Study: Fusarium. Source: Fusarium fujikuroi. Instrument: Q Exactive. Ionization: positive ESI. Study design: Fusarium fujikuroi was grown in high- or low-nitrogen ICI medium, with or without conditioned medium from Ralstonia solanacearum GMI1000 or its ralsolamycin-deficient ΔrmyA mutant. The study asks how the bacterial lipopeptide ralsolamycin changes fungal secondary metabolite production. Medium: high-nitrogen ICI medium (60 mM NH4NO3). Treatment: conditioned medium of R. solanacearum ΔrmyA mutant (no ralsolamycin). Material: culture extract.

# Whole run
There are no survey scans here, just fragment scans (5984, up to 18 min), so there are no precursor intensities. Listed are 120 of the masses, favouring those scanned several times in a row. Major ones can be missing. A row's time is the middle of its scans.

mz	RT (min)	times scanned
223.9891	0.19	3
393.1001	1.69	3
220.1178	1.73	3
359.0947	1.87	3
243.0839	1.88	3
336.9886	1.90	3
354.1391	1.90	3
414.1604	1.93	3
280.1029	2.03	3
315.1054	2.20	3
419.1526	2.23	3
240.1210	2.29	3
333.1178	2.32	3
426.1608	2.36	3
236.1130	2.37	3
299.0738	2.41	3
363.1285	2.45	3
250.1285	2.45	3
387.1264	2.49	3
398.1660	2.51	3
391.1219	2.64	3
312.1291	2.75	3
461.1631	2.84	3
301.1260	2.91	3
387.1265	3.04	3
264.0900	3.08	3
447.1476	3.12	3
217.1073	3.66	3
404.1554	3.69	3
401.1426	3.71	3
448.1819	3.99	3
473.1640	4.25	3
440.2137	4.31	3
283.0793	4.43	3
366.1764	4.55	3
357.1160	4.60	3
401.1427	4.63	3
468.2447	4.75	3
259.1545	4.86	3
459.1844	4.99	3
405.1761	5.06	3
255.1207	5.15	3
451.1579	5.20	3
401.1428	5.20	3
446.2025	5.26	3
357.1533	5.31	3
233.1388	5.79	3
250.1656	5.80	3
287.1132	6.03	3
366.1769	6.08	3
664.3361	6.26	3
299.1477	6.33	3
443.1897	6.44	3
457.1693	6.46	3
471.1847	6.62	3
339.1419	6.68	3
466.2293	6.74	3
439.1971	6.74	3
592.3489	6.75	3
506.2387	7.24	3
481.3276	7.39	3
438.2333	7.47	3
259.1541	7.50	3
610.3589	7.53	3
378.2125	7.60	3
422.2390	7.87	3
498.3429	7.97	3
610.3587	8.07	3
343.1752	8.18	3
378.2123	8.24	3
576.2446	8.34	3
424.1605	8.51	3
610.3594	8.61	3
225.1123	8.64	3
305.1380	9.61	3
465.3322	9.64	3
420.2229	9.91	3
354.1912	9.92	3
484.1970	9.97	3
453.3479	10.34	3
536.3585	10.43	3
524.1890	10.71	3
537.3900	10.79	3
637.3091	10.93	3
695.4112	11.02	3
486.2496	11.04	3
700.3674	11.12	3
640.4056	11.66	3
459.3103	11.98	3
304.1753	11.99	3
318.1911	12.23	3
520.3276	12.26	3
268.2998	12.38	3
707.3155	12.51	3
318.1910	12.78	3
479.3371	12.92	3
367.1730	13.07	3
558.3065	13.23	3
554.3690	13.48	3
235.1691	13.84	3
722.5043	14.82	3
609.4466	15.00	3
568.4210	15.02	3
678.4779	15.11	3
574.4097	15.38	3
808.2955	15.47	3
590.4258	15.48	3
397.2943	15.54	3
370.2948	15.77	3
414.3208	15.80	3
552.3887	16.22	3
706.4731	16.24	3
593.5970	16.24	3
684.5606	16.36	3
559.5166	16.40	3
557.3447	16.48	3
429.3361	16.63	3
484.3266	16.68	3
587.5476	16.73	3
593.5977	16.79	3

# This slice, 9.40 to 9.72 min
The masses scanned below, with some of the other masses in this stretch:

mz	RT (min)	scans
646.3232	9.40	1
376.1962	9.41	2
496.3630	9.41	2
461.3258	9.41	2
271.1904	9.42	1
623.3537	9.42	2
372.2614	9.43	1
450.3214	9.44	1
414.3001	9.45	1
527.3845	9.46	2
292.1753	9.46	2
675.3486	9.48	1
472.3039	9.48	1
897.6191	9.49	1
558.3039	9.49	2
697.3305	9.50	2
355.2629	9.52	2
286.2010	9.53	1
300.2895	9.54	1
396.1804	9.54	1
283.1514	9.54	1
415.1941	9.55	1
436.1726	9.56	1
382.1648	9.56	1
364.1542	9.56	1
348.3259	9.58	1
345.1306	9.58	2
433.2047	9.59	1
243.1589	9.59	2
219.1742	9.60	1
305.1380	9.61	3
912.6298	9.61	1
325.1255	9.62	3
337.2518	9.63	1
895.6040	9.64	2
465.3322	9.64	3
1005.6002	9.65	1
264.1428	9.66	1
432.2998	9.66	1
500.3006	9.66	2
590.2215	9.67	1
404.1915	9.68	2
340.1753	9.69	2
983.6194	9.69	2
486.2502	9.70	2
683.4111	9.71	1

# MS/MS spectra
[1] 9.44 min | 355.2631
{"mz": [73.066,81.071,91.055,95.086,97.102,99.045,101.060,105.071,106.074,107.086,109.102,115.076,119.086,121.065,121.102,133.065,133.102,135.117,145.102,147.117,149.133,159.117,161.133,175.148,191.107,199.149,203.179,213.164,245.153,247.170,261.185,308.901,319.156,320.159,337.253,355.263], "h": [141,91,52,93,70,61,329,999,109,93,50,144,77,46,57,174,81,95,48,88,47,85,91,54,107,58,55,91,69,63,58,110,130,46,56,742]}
Composition C24H35O2+; not identified further. (p = 1.00).
Peaks: 73.066 C4H9O+; 81.071 C6H9+; 91.055 C7H7+; 95.086 C7H11+; 97.102 C7H13+; 99.045 C5H7O2+; 101.060 C5H9O2+; 105.071 C8H9+; 107.086 C8H11+; 109.102 C8H13+; 115.076 C6H11O2+; 119.086 C9H11+; 121.065 C8H9O+; 121.102 C9H13+; 133.065 C9H9O+; 133.102 C10H13+; 135.117 C10H15+; 145.102 C11H13+; 147.117 C11H15+; 149.133 C11H17+; 159.117 C12H15+; 161.133 C12H17+; 175.148 C13H19+; 191.107 C12H15O2+; 199.149 C15H19+; 203.179 C15H23+; 213.164 C16H21+; 245.153 C16H21O2+; 247.170 C16H23O2+; 261.185 C17H25O2+ (loss of C7H10); 337.253 C24H33O+ (loss of H2O); 355.263 C24H35O2+ (precursor)

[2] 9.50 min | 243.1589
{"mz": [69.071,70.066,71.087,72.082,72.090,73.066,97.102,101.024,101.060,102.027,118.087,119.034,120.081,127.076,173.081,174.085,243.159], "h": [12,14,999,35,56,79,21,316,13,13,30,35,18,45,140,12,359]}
Ion formula probably C13H23O4+. (p = 0.71).
Peaks: 71.087 C5H11+; 73.066 C4H9O+; 101.024 C4H5O3+; 127.076 C7H11O2+; 173.081 C8H13O4+ (loss of C5H10); 243.159 C13H23O4+ (precursor)

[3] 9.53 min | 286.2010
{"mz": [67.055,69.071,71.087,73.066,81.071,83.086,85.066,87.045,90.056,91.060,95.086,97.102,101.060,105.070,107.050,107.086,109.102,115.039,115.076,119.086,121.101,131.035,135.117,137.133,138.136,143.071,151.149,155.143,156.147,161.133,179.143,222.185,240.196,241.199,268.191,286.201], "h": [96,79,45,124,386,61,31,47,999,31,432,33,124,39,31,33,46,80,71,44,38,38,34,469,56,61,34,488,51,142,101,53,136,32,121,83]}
Composition C15H28NO4+; not identified further. (p = 1.00). Likely class: Carboxylic acids and derivatives.
Peaks: 67.055 C5H7+; 69.071 C5H9+; 71.087 C5H11+; 73.066 C4H9O+; 81.071 C6H9+; 83.086 C6H11+; 87.045 C4H7O2+; 90.056 C3H8NO2+; 95.086 C7H11+; 101.060 C5H9O2+; 109.102 C8H13+; 115.039 C5H7O3+; 115.076 C6H11O2+; 119.086 C9H11+; 137.133 C10H17+; 155.143 C10H19O+; 161.133 C12H17+; 179.143 C12H19O+; 222.185 C14H24NO+ (loss of CH2O2 + H2O); 240.196 C14H26NO2+ (loss of CH2O2); 268.191 C15H26NO3+ (loss of H2O); 286.201 C15H28NO4+ (precursor)

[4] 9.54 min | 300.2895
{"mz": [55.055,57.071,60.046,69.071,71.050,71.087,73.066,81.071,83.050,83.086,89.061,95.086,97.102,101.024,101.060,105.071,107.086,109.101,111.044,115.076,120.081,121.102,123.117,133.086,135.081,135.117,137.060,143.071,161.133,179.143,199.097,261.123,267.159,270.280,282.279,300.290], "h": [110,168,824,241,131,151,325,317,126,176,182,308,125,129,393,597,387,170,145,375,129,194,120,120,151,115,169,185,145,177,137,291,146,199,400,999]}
Composition C18H38NO2+; not identified further. (p = 0.96).
Peaks: 55.055 C4H7+; 57.071 C4H9+; 60.046 C2H6NO+; 69.071 C5H9+; 71.050 C4H7O+; 71.087 C5H11+; 73.066 C4H9O+; 81.071 C6H9+; 83.050 C5H7O+; 83.086 C6H11+; 95.086 C7H11+; 97.102 C7H13+; 101.060 C5H9O2+; 105.071 C8H9+; 107.086 C8H11+; 109.101 C8H13+; 115.076 C6H11O2+; 121.102 C9H13+; 123.117 C9H15+; 135.117 C10H15+; 161.133 C12H17+; 270.280 C17H36NO+ (loss of CH2O); 282.279 C18H36NO+ (loss of H2O); 300.290 C18H38NO2+ (precursor)

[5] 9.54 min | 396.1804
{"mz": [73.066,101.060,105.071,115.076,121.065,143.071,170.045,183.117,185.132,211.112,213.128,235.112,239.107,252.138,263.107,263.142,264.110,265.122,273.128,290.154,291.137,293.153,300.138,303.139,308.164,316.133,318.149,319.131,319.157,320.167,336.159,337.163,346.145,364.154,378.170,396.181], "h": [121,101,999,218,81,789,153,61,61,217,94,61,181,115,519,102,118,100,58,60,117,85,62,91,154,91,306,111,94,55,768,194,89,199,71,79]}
Composition C23H26NO5+; not identified further. (p = 1.00).
Peaks: 73.066 C4H9O+; 101.060 C5H9O2+; 105.071 C8H9+; 115.076 C6H11O2+; 121.065 C8H9O+; 170.045 C7H8NO4+; 183.117 C14H15+; 185.132 C14H17+; 211.112 C15H15O+; 213.128 C15H17O+; 235.112 C17H15O+; 239.107 C16H15O2+; 252.138 C17H18NO+; 263.107 C18H15O2+; 263.142 C19H19O+; 265.122 C18H17O2+; 273.128 C20H17O+; 290.154 C20H20NO+; 293.153 C20H21O2+; 300.138 C21H18NO+; 303.139 C21H19O2+ (loss of C2H7NO3); 308.164 C20H22NO2+ (loss of C3H4O3); 316.133 C21H18NO2+; 318.149 C21H20NO2+ (loss of C2H6O3); 320.167 C21H22NO2+ (loss of C2H4O3); 336.159 C21H22NO3+ (loss of C2H4O2); 346.145 C22H20NO3+; 364.154 C22H22NO4+ (loss of CH4O); 378.170 C23H24NO4+ (loss of H2O); 396.181 C23H26NO5+ (precursor)

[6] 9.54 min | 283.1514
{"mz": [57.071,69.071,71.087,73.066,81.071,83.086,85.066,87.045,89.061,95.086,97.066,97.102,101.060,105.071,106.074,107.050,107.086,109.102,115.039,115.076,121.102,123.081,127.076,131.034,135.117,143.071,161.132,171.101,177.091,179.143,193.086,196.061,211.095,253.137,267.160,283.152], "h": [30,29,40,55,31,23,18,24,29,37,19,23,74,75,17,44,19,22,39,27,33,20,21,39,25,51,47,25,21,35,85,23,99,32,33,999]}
Ion formula probably C13H24NaO5+. (p = 0.56).
Peaks: 57.071 C4H9+; 69.071 C5H9+; 71.087 C5H11+; 73.066 C4H9O+; 81.071 C6H9+; 83.086 C6H11+; 85.066 C5H9O+; 87.045 C4H7O2+; 89.061 C4H9O2+; 95.086 C7H11+; 97.066 C6H9O+; 97.102 C7H13+; 101.060 C5H9O2+; 105.071 C8H9+; 107.050 C7H7O+; 107.086 C8H11+; 109.102 C8H13+; 115.039 C5H7O3+; 115.076 C6H11O2+; 121.102 C9H13+; 123.081 C8H11O+; 127.076 C7H11O2+; 131.034 C5H7O4+; 135.117 C10H15+; 161.132 C12H17+; 171.101 C9H15O3+; 177.091 C11H13O2+; 179.143 C12H19O+; 211.095 C9H16NaO4+ (loss of C4H8O); 283.152 C13H24NaO5+ (precursor)

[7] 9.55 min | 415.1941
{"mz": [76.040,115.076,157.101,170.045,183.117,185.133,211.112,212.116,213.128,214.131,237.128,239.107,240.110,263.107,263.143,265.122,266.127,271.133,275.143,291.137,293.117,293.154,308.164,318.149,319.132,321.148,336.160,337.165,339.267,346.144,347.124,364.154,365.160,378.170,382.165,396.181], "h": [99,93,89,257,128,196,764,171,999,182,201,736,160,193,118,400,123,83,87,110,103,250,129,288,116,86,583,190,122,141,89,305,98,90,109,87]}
C23H28NO6+; most likely C23H27NO6 as [M+H]+. No structure assigned. The selected precursor is its M+1 isotope peak. (p = 0.83)

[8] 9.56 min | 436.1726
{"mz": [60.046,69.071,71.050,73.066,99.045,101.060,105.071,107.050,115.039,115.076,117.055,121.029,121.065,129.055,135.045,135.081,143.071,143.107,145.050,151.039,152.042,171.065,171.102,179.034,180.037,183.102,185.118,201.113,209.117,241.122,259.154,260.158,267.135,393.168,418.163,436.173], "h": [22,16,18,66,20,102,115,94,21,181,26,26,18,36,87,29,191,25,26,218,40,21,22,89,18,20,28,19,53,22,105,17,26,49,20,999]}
Ion formula probably C23H27NNaO6+. This scan alone may not settle the call. (p = 0.56).
Peaks: 60.046 C2H6NO+; 69.071 C5H9+; 71.050 C4H7O+; 73.066 C4H9O+; 99.045 C5H7O2+; 101.060 C5H9O2+; 105.071 C8H9+; 107.050 C7H7O+; 115.039 C5H7O3+; 115.076 C6H11O2+; 117.055 C5H9O3+; 121.029 C7H5O2+; 121.065 C8H9O+; 129.055 C6H9O3+; 135.045 C8H7O2+; 135.081 C9H11O+; 143.107 C8H15O2+; 145.050 C6H9O4+; 151.039 C8H7O3+; 171.102 C9H15O3+; 179.034 C9H7O4+; 183.102 C10H15O3+; 185.118 C10H17O3+; 201.113 C10H17O4+; 209.117 C12H17O3+; 267.135 C16H20NaO2+; 393.168 C22H26NaO5+ (loss of HNCO); 418.163 C23H25NNaO5+ (loss of H2O); 436.173 C23H27NNaO6+ (precursor)

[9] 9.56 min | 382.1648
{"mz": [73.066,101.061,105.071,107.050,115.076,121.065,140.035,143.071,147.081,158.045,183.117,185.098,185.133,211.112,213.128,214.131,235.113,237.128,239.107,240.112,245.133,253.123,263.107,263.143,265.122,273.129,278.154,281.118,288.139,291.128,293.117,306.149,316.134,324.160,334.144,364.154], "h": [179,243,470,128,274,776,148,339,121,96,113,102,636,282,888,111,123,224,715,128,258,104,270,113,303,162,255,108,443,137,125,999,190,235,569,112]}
Composition C22H24NO5+; not identified further. (p = 1.00).
Peaks: 73.066 C4H9O+; 101.061 C5H9O2+; 105.071 C8H9+; 107.050 C7H7O+; 115.076 C6H11O2+; 121.065 C8H9O+; 140.035 C6H6NO3+; 147.081 C10H11O+; 158.045 C6H8NO4+; 183.117 C14H15+; 185.098 C13H13O+; 185.133 C14H17+; 211.112 C15H15O+; 213.128 C15H17O+; 235.113 C17H15O+; 237.128 C17H17O+; 239.107 C16H15O2+; 245.133 C19H17+; 253.123 C17H17O2+; 263.107 C18H15O2+; 263.143 C19H19O+; 265.122 C18H17O2+; 273.129 C20H17O+; 278.154 C19H20NO+; 281.118 C18H17O3+; 288.139 C20H18NO+ (loss of C2H6O4); 291.128 C19H17NO2+•; 293.117 C19H17O3+ (loss of C3H7NO2); 306.149 C20H20NO2+ (loss of C2H4O3); 316.134 C21H18NO2+; 324.160 C20H22NO3+ (loss of C2H2O2); 334.144 C21H20NO3+ (loss of CH4O2); 364.154 C22H22NO4+ (loss of H2O)

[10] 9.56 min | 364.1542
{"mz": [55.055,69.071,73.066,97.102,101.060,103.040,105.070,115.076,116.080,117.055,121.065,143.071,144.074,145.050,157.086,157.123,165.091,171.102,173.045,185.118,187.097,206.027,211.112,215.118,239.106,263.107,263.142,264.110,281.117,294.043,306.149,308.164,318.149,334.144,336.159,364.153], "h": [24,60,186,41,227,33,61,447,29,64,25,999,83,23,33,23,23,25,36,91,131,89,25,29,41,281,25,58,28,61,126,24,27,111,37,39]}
Ion formula probably C22H22NO4+. May be an in-source fragment. (p = 0.53).
Peaks: 69.071 C5H9+; 73.066 C4H9O+; 97.102 C7H13+; 101.060 C5H9O2+; 105.070 C8H9+; 115.076 C6H11O2+; 117.055 C5H9O3+; 187.097 C9H15O4+; 239.106 C16H15O2+; 263.107 C18H15O2+; 306.149 C20H20NO2+ (loss of C2H2O2); 334.144 C21H20NO3+ (loss of CH2O); 364.153 C22H22NO4+ (precursor)

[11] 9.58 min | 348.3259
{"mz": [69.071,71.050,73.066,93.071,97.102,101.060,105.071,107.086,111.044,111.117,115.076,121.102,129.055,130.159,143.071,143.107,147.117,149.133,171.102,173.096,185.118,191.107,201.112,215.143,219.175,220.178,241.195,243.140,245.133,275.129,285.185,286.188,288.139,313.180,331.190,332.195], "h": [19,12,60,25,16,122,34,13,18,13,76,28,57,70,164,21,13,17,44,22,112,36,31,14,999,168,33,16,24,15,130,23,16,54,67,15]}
Composition C23H42NO+; not identified further. (p = 0.96).
Peaks: 73.066 C4H9O+; 130.159 C8H20N+; 219.175 C15H23O+

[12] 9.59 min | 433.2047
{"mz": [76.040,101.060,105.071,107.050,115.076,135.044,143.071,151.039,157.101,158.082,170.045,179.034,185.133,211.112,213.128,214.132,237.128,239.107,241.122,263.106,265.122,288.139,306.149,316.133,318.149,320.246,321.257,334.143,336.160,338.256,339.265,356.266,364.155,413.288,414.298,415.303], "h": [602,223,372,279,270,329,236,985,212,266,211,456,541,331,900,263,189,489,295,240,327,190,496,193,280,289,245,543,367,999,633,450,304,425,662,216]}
By mass alone: 107.050 C7H7O+, 105.071 C8H9+, 101.060 C5H9O2+, 76.040 C2H6NO2+. No confident formula. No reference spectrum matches.

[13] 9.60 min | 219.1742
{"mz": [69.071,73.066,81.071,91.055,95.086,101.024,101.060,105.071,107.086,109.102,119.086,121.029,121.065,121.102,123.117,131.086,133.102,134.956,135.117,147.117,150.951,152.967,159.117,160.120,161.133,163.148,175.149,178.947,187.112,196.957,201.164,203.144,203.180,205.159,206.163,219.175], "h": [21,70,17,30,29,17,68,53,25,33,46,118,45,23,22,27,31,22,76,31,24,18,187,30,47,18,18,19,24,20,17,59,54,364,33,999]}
Composition C15H23O+; not identified further. (p = 1.00).
Peaks: 69.071 C5H9+; 73.066 C4H9O+; 81.071 C6H9+; 91.055 C7H7+; 95.086 C7H11+; 105.071 C8H9+; 107.086 C8H11+; 109.102 C8H13+; 119.086 C9H11+; 121.065 C8H9O+ (loss of C7H14); 121.102 C9H13+ (loss of C6H10O); 123.117 C9H15+ (loss of C6H8O); 131.086 C10H11+ (loss of C5H12O); 133.102 C10H13+ (loss of C5H10O); 135.117 C10H15+ (loss of C5H8O); 147.117 C11H15+ (loss of C4H8O); 159.117 C12H15+ (loss of C3H8O); 161.133 C12H17+ (loss of C3H6O); 163.148 C12H19+ (loss of C3H4O); 175.149 C13H19+ (loss of C2H4O); 201.164 C15H21+ (loss of H2O); 203.144 C14H19O+ (loss of CH4); 205.159 C14H21O+ (loss of CH2); 219.175 C15H23O+ (precursor)
Ranked candidates for C15H24O2 [M+H-H2O]+: 2,6-di-tert-butyl-4-methoxyphenol, COc1cc(C(C)(C)C)c(O)c(C(C)(C)C)c1 (0.12); 3,5-Di-tert-butyl-4-hydroxybenzyl alcohol, CC(C)(C)c1cc(CO)cc(C(C)(C)C)c1O (0.10); none of these (0.78)

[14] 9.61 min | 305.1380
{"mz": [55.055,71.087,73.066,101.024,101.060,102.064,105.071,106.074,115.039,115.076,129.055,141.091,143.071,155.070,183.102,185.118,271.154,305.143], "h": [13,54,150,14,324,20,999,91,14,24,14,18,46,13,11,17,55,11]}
Composition C17H21O5+; not identified further. (p = 0.98).
Peaks: 71.087 C5H11+; 73.066 C4H9O+; 101.060 C5H9O2+; 105.071 C8H9+; 305.143 C17H21O5+ (precursor)

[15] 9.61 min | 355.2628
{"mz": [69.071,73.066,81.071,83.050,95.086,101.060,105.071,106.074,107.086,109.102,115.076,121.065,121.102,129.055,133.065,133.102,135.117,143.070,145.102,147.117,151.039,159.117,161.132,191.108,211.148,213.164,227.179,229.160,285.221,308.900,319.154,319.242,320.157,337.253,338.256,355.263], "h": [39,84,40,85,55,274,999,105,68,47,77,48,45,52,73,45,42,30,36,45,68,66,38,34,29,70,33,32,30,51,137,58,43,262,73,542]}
Composition C24H35O2+; not identified further. (p = 1.00).
Peaks: 73.066 C4H9O+; 83.050 C5H7O+; 95.086 C7H11+; 101.060 C5H9O2+; 105.071 C8H9+; 107.086 C8H11+; 109.102 C8H13+; 115.076 C6H11O2+; 121.065 C8H9O+; 121.102 C9H13+; 133.065 C9H9O+; 133.102 C10H13+; 135.117 C10H15+; 147.117 C11H15+; 159.117 C12H15+; 213.164 C16H21+; 319.242 C24H31+ (loss of 2 H2O); 337.253 C24H33O+ (loss of H2O); 355.263 C24H35O2+ (precursor)

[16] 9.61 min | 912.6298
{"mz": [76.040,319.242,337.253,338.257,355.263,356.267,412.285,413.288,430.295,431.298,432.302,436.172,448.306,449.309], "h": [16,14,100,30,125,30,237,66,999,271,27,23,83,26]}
Ion formula probably C52H86N3O10+. Another ion of the same compound would help confirm this. (p = 0.71).
Peaks: 337.253 C24H33O+

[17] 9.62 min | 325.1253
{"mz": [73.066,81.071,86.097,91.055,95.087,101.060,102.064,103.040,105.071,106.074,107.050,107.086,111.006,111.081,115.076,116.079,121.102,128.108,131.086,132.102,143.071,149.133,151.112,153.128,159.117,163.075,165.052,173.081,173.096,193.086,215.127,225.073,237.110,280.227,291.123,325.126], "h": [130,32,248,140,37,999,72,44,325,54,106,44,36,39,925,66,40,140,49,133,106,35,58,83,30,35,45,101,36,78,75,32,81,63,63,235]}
By mass alone: 105.071 C8H9+, 101.060 C5H9O2+, 91.055 C7H7+, 86.097 C5H12N+, 73.066 C4H9O+. Tentative formulas, best first: C12H25N2O4S2+ 0.11. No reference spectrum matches.

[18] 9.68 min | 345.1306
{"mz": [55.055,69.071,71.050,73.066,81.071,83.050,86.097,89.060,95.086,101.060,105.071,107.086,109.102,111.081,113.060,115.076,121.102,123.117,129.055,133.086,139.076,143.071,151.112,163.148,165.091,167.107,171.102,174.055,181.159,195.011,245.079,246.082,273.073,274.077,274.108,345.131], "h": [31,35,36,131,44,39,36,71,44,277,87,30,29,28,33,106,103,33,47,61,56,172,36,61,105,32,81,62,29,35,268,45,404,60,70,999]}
C17H22NaO6+; most likely C17H22O6 as [M+Na]+. No structure assigned. (p = 0.86).
Peaks: 55.055 C4H7+; 69.071 C5H9+; 71.050 C4H7O+; 73.066 C4H9O+; 81.071 C6H9+; 83.050 C5H7O+; 89.060 C4H9O2+; 95.086 C7H11+; 101.060 C5H9O2+; 105.071 C8H9+; 107.086 C8H11+; 109.102 C8H13+; 111.081 C7H11O+; 113.060 C6H9O2+; 115.076 C6H11O2+; 121.102 C9H13+; 123.117 C9H15+; 129.055 C6H9O3+; 133.086 C6H13O3+; 139.076 C8H11O2+; 151.112 C10H15O+; 163.148 C12H19+; 165.091 C10H13O2+; 167.107 C10H15O2+; 171.102 C9H15O3+; 245.079 C12H14NaO4+; 273.073 C13H14NaO5+ (loss of C4H8O); 345.131 C17H22NaO6+ (precursor)

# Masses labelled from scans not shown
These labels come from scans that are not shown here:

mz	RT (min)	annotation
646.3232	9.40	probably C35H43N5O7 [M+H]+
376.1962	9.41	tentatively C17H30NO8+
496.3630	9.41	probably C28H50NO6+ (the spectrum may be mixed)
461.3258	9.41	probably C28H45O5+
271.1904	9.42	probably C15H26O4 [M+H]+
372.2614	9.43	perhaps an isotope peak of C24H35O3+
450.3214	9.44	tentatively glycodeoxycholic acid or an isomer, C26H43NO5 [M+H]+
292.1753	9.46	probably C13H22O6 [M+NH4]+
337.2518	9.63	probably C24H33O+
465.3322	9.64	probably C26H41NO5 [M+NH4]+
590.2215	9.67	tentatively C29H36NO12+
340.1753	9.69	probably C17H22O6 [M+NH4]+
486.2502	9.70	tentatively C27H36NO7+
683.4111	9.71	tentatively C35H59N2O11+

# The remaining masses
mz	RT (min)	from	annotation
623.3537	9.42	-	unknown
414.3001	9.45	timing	probably [M+H-2H2O]+ of the molecule that gives 450.3214 (tentatively glycodeoxycholic acid or an isomer)
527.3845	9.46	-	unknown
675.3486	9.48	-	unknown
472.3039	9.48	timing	probably [M+Na]+ of the molecule that gives 450.3214 (tentatively glycodeoxycholic acid or an isomer)
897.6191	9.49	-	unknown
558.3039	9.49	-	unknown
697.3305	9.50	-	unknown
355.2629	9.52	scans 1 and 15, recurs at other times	C24H35O2+ (perhaps background, or a peak's tail)
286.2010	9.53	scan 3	C15H28NO4+
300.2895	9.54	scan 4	C18H38NO2+
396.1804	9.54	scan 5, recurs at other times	C23H26NO5+ (perhaps background, or a peak's tail)
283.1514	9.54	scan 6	tentatively C13H24NaO5+
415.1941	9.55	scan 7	perhaps an isotope peak of C23H28NO6+
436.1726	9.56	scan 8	tentatively C23H27NNaO6+
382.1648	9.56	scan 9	C22H24NO5+
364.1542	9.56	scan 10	tentatively C22H22NO4+
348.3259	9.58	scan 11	C23H42NO+
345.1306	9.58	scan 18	probably C17H22O6 [M+Na]+
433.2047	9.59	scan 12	unknown
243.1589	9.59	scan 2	tentatively C13H23O4+
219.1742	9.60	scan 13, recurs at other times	C15H23O+ (perhaps background, or a peak's tail)
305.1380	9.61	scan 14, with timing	probably [M+H-H2O]+ of the molecule that gives 345.1306 (C17H22O6)
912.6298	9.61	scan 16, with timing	probably [2M+NH4]+ of the molecule that gives 465.3322 (C26H41NO5)
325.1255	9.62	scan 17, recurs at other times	unknown (perhaps background, or a peak's tail)
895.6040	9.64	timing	probably [2M+H]+ of the molecule that gives 465.3322 (C26H41NO5)
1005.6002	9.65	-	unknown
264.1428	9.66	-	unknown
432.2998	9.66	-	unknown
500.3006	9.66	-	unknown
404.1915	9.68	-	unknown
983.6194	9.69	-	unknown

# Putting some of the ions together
- At 9.44 min, 3 masses probably come from one molecule, tentatively glycodeoxycholic acid or an isomer (C26H43NO5): 450.3214 [M+H]+, 472.3039 [M+Na]+ and 414.3001 [M+H-2H2O]+.
- At 9.58 min, 2 masses probably come from one molecule, C17H22O6: 345.1306 [M+Na]+ and 305.1380 [M+H-H2O]+.
- At 9.64 min, 3 masses probably come from one molecule, C26H41NO5: 465.3322 [M+NH4]+, 895.6040 [2M+H]+ and 912.6298 [2M+NH4]+.